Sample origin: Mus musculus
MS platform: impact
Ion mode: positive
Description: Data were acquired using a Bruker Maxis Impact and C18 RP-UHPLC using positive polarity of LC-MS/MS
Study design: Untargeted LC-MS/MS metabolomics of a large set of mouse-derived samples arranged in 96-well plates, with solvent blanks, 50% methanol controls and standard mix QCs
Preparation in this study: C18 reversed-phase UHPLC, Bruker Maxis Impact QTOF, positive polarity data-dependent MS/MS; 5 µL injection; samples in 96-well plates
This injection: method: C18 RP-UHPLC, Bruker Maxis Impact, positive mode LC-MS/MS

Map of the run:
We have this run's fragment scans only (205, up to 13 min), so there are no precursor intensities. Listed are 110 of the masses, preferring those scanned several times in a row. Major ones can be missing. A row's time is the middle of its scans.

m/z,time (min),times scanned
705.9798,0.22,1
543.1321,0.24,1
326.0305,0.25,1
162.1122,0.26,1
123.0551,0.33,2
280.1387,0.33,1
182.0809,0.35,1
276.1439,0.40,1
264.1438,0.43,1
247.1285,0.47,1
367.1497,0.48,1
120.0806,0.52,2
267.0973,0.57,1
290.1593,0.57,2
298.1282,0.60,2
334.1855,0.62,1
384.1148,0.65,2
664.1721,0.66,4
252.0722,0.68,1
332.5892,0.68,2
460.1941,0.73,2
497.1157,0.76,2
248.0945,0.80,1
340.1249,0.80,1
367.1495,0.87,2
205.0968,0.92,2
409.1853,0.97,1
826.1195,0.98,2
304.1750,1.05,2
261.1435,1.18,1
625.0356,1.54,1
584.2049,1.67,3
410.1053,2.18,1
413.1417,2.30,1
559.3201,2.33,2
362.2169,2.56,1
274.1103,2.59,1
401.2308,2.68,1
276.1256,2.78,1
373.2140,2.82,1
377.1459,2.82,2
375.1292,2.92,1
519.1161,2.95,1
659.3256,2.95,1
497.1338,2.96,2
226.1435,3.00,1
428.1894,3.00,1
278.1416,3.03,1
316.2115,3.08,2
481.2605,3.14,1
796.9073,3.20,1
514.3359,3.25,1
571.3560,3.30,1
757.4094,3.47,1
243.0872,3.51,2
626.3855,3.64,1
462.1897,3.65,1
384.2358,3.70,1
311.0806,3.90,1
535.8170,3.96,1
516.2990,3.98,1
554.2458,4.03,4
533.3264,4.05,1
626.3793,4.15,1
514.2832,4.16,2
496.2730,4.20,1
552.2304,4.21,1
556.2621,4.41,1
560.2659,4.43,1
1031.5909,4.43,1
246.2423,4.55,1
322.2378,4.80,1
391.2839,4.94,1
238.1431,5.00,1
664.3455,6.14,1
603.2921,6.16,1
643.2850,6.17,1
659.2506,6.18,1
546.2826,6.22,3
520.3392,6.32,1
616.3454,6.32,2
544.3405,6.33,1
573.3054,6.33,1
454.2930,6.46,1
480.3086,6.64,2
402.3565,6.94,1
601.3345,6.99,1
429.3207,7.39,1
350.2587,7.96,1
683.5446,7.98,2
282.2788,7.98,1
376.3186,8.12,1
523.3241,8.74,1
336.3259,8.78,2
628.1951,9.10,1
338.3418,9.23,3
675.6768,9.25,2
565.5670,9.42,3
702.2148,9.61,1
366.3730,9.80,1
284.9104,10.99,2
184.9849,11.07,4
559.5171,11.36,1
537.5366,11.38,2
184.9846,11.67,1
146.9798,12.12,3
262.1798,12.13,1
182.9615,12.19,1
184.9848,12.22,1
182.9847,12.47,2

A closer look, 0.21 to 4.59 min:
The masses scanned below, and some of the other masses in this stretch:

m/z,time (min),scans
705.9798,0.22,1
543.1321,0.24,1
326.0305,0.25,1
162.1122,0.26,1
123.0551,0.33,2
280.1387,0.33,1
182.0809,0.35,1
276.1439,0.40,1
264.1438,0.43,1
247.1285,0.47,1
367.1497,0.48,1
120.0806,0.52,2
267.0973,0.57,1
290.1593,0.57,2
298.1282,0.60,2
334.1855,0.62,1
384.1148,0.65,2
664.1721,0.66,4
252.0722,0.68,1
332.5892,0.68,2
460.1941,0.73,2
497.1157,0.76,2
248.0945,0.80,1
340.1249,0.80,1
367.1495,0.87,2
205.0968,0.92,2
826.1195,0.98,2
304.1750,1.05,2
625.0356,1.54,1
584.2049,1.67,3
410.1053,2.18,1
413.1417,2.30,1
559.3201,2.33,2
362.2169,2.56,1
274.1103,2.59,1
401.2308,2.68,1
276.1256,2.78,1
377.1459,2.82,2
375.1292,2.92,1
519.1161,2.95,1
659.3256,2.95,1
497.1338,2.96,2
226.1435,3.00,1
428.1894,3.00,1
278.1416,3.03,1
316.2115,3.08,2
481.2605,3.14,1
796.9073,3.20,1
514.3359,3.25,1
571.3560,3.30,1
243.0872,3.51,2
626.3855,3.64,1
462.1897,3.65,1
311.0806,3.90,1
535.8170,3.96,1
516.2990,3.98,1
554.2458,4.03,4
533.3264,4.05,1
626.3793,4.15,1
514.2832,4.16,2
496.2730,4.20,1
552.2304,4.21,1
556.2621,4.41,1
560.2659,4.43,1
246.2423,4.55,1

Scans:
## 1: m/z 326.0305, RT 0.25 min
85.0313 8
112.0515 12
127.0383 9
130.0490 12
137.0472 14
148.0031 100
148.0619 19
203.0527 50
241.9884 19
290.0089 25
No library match. Formula: undetermined. Mass differences fit 2 H2O to 290.0089. Low-mass fragments fit 130.0490 C5H8NO3+.

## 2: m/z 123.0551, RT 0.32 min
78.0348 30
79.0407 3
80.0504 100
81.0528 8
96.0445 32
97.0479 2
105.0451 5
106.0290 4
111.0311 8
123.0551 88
Best ion formula, uncertain: C6H7N2O+. A better scan would help confirm this.

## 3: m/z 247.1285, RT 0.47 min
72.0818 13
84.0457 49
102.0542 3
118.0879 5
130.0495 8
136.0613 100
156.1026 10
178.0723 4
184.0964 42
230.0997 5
Ion formula C10H19N2O5+; adduct and structure open. A better scan would help confirm this.

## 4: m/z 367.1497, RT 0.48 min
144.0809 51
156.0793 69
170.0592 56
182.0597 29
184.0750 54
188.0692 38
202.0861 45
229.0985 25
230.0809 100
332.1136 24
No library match. Formula: undetermined. Mass differences fit H2O + NH3 to 332.1136. Low-mass fragments fit 144.0809 C10H10N+.

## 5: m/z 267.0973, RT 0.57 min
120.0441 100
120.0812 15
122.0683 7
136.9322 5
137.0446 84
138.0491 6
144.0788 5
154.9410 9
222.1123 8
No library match. Formula candidates: C12H15N2O5+, score 0.88. Top candidate: [M+H]+ of C12H14N2O5. If C12H15N2O5+: fragments: 137.0446 C4H9O5+, 120.0812 C8H10N+, 120.0441 C7H6NO+.

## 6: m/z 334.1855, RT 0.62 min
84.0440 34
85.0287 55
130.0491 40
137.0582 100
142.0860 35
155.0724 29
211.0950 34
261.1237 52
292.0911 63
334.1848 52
Ion formula C15H28NO7+; adduct and structure open. A better scan would help confirm this.

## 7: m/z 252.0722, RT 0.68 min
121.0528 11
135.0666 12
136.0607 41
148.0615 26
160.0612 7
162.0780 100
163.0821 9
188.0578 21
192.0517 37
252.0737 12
Likely 2-(9H-purin-6-ylamino)butanedioic acid, O=C(O)CC(Nc1ncnc2[nH]cnc12)C(=O)O (C9H9N5O4, [M+H]+). (p = 0.70). Likely class: Carboxylic acids and derivatives.
Candidates for C9H9N5O4 [M+H]+, with the chance of each:
- 70% 2-(9H-purin-6-ylamino)butanedioic acid, O=C(O)CC(Nc1ncnc2[nH]cnc12)C(=O)O
- 30% not listed
Peak assignments:
- 252.0737 precursor
- 192.0517 C7H6N5O2+ (piece *C(Nc1ncnc2[nH]cnc12)C(=O)O)
- 162.0780 C7H8N5+ (C2H2O4 lost)
- 160.0612 C7H6N5+ (C2H4O4 lost)
- 148.0615 C6H6N5+ (C3H4O4 lost)
- 135.0666 C6H7N4+ (C3H3NO4 lost)
- 121.0528 C7H7NO+•

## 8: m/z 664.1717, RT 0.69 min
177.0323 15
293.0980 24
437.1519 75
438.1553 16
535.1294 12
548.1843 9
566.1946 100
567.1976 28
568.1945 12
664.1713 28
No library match. Formula: undetermined. Mass differences fit H3PO4 to 566.1946, C5H7NO3 to 535.1294.

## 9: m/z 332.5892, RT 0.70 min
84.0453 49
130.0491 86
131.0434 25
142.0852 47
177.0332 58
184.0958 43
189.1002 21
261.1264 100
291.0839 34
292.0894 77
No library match. Formula: undetermined. Low-mass fragments fit 130.0491 C5H8NO3+.

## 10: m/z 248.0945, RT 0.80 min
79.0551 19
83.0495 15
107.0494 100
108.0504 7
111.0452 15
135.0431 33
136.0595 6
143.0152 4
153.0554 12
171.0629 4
Best ion formula, uncertain: C10H18NO4S+. (p = 0.77).
Peak assignments:
- 143.0152 C6H7O2S+ (C4H11NO2 lost)
- 135.0431 C8H7O2+
- 107.0494 C7H7O+
- 83.0495 C5H7O+ (C5H11NO3S lost)

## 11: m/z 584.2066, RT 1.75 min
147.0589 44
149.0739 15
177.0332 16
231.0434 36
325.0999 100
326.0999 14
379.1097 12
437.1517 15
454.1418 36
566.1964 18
Best ion formula, uncertain: C21H38N5O10S2+. (p = 0.52).
Peak assignments:
- 566.1964 C21H36N5O9S2+ (H2O lost)
- 454.1418 C15H28N5O7S2+ (C6H10O3 lost)
- 149.0739 C5H13N2OS+
- 147.0589 C5H11N2OS+

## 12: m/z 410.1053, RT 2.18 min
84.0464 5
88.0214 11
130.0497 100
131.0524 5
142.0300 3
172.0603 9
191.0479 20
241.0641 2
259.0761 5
Best ion formula, uncertain: C14H24N3O7S2+. (p = 0.77).
Candidates for C14H23N3O7S2 [M+H]+, with the chance of each:
- 12% CSCSCC(NC(=O)CCC(NC(C)=O)C(=O)O)C(=O)NCC(=O)O (in silico)
- 88% not listed
Peak assignments:
- 259.0761 C7H19N2O4S2+ (C7H5NO3 lost)
- 172.0603 C7H10NO4+
- 130.0497 C5H8NO3+
- 88.0214 C3H6NS+

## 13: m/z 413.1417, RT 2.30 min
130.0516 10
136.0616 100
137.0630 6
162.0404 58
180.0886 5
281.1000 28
Likely N6-Threonylcarbamoyladenosine, CC(O)C(NC(=O)Nc1ncnc2c1ncn2C1OC(CO)C(O)C1O)C(=O)O (C15H20N6O8, [M+H]+). (p = 0.80).
Candidates for C15H20N6O8 [M+H]+, with the chance of each:
- 80% N6-Threonylcarbamoyladenosine, CC(O)C(NC(=O)Nc1ncnc2c1ncn2C1OC(CO)C(O)C1O)C(=O)O
- 20% not listed
Peak assignments:
- 162.0404 C6H4N5O+
- 136.0616 C5H6N5+ protonated adenine

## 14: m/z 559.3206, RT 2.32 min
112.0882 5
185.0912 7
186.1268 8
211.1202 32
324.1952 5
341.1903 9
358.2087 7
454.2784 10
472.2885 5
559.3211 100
Best ion formula, uncertain: C23H43N8O8+. (p = 0.75).
Peak assignments:
- 559.3211 precursor
- 472.2885 C20H38N7O6+ (C3H5NO2 lost)
- 358.2087 C15H28N5O5+
- 211.1202 C11H17NO3+•
- 186.1268 C13H16N+
- 185.0912 C8H13N2O3+

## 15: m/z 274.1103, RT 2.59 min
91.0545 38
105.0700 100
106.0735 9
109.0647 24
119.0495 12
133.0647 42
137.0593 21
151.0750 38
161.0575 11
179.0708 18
Best ion formula, uncertain: C12H20NO4S+. (p = 0.80).
Peak assignments:
- 179.0708 C10H11O3+
- 151.0750 C9H11O2+ (C3H9NO2S lost)
- 137.0593 C8H9O2+ (C4H11NO2S lost)
- 133.0647 C9H9O+
- 119.0495 C8H7O+
- 109.0647 C7H9O+ (C5H11NO3S lost)
- 105.0700 C8H9+ (C4H11NO4S lost)
- 91.0545 C7H7+ (C5H13NO4S lost)

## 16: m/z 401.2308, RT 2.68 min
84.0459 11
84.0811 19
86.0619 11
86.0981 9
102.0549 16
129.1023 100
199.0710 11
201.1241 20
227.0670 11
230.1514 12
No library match. Formula: undetermined. Low-mass fragments fit 129.1023 C6H13N2O+, 102.0549 C4H8NO2+, 84.0811 C5H10N+. Commonly read as 84.0811 (lysine or pipecolate immonium), though other structures fit.

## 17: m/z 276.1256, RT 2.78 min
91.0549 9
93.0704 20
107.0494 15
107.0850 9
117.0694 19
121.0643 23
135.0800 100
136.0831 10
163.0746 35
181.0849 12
Best ion formula, uncertain: C12H22NO4S+. (p = 0.66).
Peak assignments:
- 181.0849 C10H13O3+
- 163.0746 C10H11O2+
- 135.0800 C9H11O+
- 121.0643 C8H9O+
- 117.0694 C9H9+
- 107.0850 C8H11+ (C4H11NO4S lost)
- 107.0494 C7H7O+
- 93.0704 C7H9+ (C5H13NO4S lost)
- 91.0549 C7H7+

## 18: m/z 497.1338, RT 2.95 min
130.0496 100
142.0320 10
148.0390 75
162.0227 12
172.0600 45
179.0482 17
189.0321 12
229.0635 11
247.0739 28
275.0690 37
Likely formula C20H24N4O9S ([M+H]+, ion C20H25N4O9S+). (p = 0.81). Likely class: Carboxylic acids and derivatives.
Candidates for C20H24N4O9S [M+H]+, with the chance of each:
- 10% CC(=O)NC(CCC(=O)NC(CSC(=O)c1ccccc1NC=O)C(=O)NCC(=O)O)C(=O)O (in silico)
- 90% not listed
Peak assignments:
- 172.0600 C7H10NO4+
- 148.0390 C8H6NO2+
- 142.0320 C6H8NOS+
- 130.0496 C5H8NO3+

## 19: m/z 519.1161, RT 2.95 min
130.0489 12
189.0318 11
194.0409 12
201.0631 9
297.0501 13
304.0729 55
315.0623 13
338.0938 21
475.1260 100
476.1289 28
Appears at about the same time as scan 18, and the two masses fit one molecule, C20H24N4O9S, as [M+H]+ there and [M+Na]+ here. That would make the ion C20H24N4NaO9S+.
Peak assignments:
- 475.1260 C19H24N4NaO7S+ (CO2 lost)
- 201.0631 C9H10N2NaO2+
- 130.0489 C5H8NO3+

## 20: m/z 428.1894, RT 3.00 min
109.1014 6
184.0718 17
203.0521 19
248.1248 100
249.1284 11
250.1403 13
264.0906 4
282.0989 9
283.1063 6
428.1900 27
Likely formula C18H31NO9 ([M+Na]+, ion C18H31NNaO9+). (p = 0.88).
Peak assignments:
- 428.1900 precursor
- 250.1403 C12H21NNaO3+ (C6H10O6 lost)
- 248.1248 C12H19NNaO3+ (C6H12O6 lost)
- 203.0521 C6H12NaO6+
- 109.1014 C8H13+

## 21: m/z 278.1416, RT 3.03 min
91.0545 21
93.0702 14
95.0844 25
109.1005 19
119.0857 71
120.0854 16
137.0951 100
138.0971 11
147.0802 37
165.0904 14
Likely formula C12H20O4S ([M+NH4]+, ion C12H24NO4S+). (p = 0.74).
Peak assignments:
- 165.0904 C10H13O2+
- 147.0802 C10H11O+
- 137.0951 C9H13O+
- 119.0857 C9H11+
- 109.1005 C8H13+ (C4H11NO4S lost)
- 95.0844 C7H11+ (C5H13NO4S lost)
- 93.0702 C7H9+
- 91.0545 C7H7+

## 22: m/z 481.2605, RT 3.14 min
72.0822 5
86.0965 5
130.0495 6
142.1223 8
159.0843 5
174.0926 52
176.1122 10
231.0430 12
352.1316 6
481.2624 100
Best ion formula, uncertain: C20H42NaO11+. Another ion of the same compound would help confirm this.

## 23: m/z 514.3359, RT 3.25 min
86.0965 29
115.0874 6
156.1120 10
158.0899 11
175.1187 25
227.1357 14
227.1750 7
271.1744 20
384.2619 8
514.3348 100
Likely formula C23H43N7O6 ([M+H]+, ion C23H44N7O6+). (p = 0.76).
Peak assignments:
- 514.3348 precursor
- 227.1750 C12H23N2O2+
- 227.1357 C6H19N4O5+
- 175.1187 C6H15N4O2+
- 156.1120 C7H14N3O+
- 86.0965 C5H12N+

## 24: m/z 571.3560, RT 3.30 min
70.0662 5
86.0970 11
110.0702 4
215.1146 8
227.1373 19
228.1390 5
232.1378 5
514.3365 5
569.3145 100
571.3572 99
Best ion formula, uncertain: C25H47N8O7+.

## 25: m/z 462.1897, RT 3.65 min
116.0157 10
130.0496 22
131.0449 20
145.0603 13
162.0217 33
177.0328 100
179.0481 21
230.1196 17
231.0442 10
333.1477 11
Likely formula C19H31N3O8S ([M+H]+, ion C19H32N3O8S+). (p = 0.85). Likely class: Carboxylic acids and derivatives.
Peak assignments:
- 333.1477 C14H25N2O5S+ (C5H7NO3 lost)
- 230.1196 C11H20NO2S+
- 162.0217 C5H8NO3S+
- 145.0603 C5H9N2O3+
- 131.0449 C4H7N2O3+
- 130.0496 C5H8NO3+
- 116.0157 C4H6NOS+

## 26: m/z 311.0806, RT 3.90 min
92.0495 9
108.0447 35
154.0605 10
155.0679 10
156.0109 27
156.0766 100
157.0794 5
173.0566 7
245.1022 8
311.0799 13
Likely Sulfadimethoxine, COc1cc(NS(=O)(=O)c2ccc(N)cc2)nc(OC)n1 (C12H14N4O4S, [M+H]+). (p = 0.79). Likely class: Benzene and substituted derivatives.
Candidates for C12H14N4O4S [M+H]+, with the chance of each:
- 79% Sulfadimethoxine, COc1cc(NS(=O)(=O)c2ccc(N)cc2)nc(OC)n1
- 9% sulphamoprine, COc1cc(OC)nc(NS(=O)(=O)c2ccc(N)cc2)n1
- 5% Sulfadoxine, COc1ncnc(NS(=O)(=O)c2ccc(N)cc2)c1OC
- 7% not listed
Peak assignments:
- 311.0799 precursor
- 245.1022 C12H13N4O2+ (H2O2S lost)
- 156.0766 C6H10N3O2+ (piece *Nc1cc(OC)nc(OC)n1)
- 156.0109 C6H6NO2S+ (piece *S(=O)(=O)c1ccc(N)cc1)
- 154.0605 C6H8N3O2+ (piece *Nc1cc(OC)nc(OC)n1)
- 108.0447 C6H6NO+
- 92.0495 C6H6N+ (piece *c1ccc(N)cc1)

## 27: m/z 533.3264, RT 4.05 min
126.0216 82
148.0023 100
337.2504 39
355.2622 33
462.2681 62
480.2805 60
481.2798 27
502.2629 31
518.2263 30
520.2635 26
Likely taurohyocholic acid, CC(CCC(=O)NCCS(=O)(=O)O)C1CCC2C3C(O)C(O)C4CC(O)CCC4(C)C3CCC12C or a close isomer (C26H45NO7S, [M+NH4]+). (p = 0.80).
Candidates for C26H45NO7S [M+NH4]+, with the chance of each:
- 18% taurohyocholic acid, CC(CCC(=O)NCCS(=O)(=O)O)C1CCC2C3C(O)C(O)C4CC(O)CCC4(C)C3CCC12C
- 6% CC(CCC(=O)NCCS(=O)(=O)O)C1CCC2C3(O)CCC4CC(O)CCC4(C)C3CC(O)C12C
- 76% not listed
Peak assignments:
- 462.2681 C26H40NO4S+
- 355.2622 C24H35O2+
- 126.0216 C2H8NO3S+

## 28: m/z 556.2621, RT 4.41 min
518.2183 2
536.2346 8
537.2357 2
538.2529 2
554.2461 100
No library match. Formula candidates: C30H36F2N3O5+, score 0.09.

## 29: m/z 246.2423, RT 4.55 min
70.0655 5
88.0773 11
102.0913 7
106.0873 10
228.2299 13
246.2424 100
Ion formula C14H32NO2+; adduct and structure open. A better scan would help confirm this.

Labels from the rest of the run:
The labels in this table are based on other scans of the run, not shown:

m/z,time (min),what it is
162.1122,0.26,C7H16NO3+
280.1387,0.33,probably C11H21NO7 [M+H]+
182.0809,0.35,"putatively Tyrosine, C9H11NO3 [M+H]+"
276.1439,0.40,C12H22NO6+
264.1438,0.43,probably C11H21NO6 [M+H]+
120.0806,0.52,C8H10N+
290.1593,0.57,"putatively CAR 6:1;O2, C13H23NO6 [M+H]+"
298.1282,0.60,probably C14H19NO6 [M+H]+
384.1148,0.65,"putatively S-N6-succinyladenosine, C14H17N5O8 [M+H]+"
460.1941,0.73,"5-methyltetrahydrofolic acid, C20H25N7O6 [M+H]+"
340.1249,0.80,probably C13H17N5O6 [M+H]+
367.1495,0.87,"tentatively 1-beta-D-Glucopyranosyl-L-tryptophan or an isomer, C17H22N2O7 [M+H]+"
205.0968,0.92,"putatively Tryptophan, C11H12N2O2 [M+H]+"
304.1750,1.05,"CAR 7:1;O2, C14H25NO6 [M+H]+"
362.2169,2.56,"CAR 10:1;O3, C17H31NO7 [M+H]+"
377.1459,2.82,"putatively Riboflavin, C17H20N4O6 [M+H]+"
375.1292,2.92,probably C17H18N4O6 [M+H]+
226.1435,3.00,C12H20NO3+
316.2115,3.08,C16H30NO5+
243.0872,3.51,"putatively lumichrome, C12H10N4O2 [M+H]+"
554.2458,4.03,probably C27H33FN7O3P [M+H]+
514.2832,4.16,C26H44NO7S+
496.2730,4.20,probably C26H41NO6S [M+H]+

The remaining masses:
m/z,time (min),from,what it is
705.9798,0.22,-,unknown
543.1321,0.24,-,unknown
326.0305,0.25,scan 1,unknown
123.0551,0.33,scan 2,tentatively C6H7N2O+
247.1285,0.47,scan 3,probably C10H19N2O5+
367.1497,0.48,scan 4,unknown
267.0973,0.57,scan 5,unknown
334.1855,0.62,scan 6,probably C15H28NO7+
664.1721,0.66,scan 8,unknown
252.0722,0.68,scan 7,"likely 2-(9H-purin-6-ylamino)butanedioic acid, C9H9N5O4 [M+H]+"
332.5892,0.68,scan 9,unknown
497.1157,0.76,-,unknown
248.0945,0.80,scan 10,tentatively C10H18NO4S+
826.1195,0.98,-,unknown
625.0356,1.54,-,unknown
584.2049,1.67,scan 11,tentatively C21H38N5O10S2+
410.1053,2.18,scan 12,tentatively C14H24N3O7S2+
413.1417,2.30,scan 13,"likely N6-Threonylcarbamoyladenosine, C15H20N6O8 [M+H]+"
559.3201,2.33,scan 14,tentatively C23H43N8O8+
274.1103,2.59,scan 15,tentatively C12H20NO4S+
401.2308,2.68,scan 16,unknown
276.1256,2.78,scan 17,tentatively C12H22NO4S+
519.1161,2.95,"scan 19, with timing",probably [M+Na]+ of the molecule that gives 497.1338 (C20H24N4O9S)
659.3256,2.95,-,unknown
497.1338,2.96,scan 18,probably C20H24N4O9S [M+H]+
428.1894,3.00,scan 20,probably C18H31NO9 [M+Na]+
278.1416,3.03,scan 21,probably C12H20O4S [M+NH4]+
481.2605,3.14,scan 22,tentatively C20H42NaO11+
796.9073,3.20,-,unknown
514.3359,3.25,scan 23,probably C23H43N7O6 [M+H]+
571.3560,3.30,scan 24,tentatively C25H47N8O7+
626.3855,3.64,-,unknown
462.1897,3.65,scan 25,probably C19H31N3O8S [M+H]+
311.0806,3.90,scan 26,"likely Sulfadimethoxine, C12H14N4O4S [M+H]+, often an added standard"
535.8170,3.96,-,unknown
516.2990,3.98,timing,probably [M+H]+ of the molecule that gives 533.3264 (likely taurohyocholic acid or an isomer)
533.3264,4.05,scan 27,"likely taurohyocholic acid or an isomer, C26H45NO7S [M+NH4]+"
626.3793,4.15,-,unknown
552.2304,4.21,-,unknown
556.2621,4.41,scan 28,unknown
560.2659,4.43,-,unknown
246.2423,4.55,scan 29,probably C14H32NO2+

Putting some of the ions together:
- At 2.96 min, 2 masses probably come from one molecule, C20H24N4O9S: 497.1338 [M+H]+ and 519.1161 [M+Na]+.
- At 4.05 min, 2 masses probably come from one molecule, likely taurohyocholic acid or an isomer (C26H45NO7S): 533.3264 [M+NH4]+ and 516.2990 [M+H]+.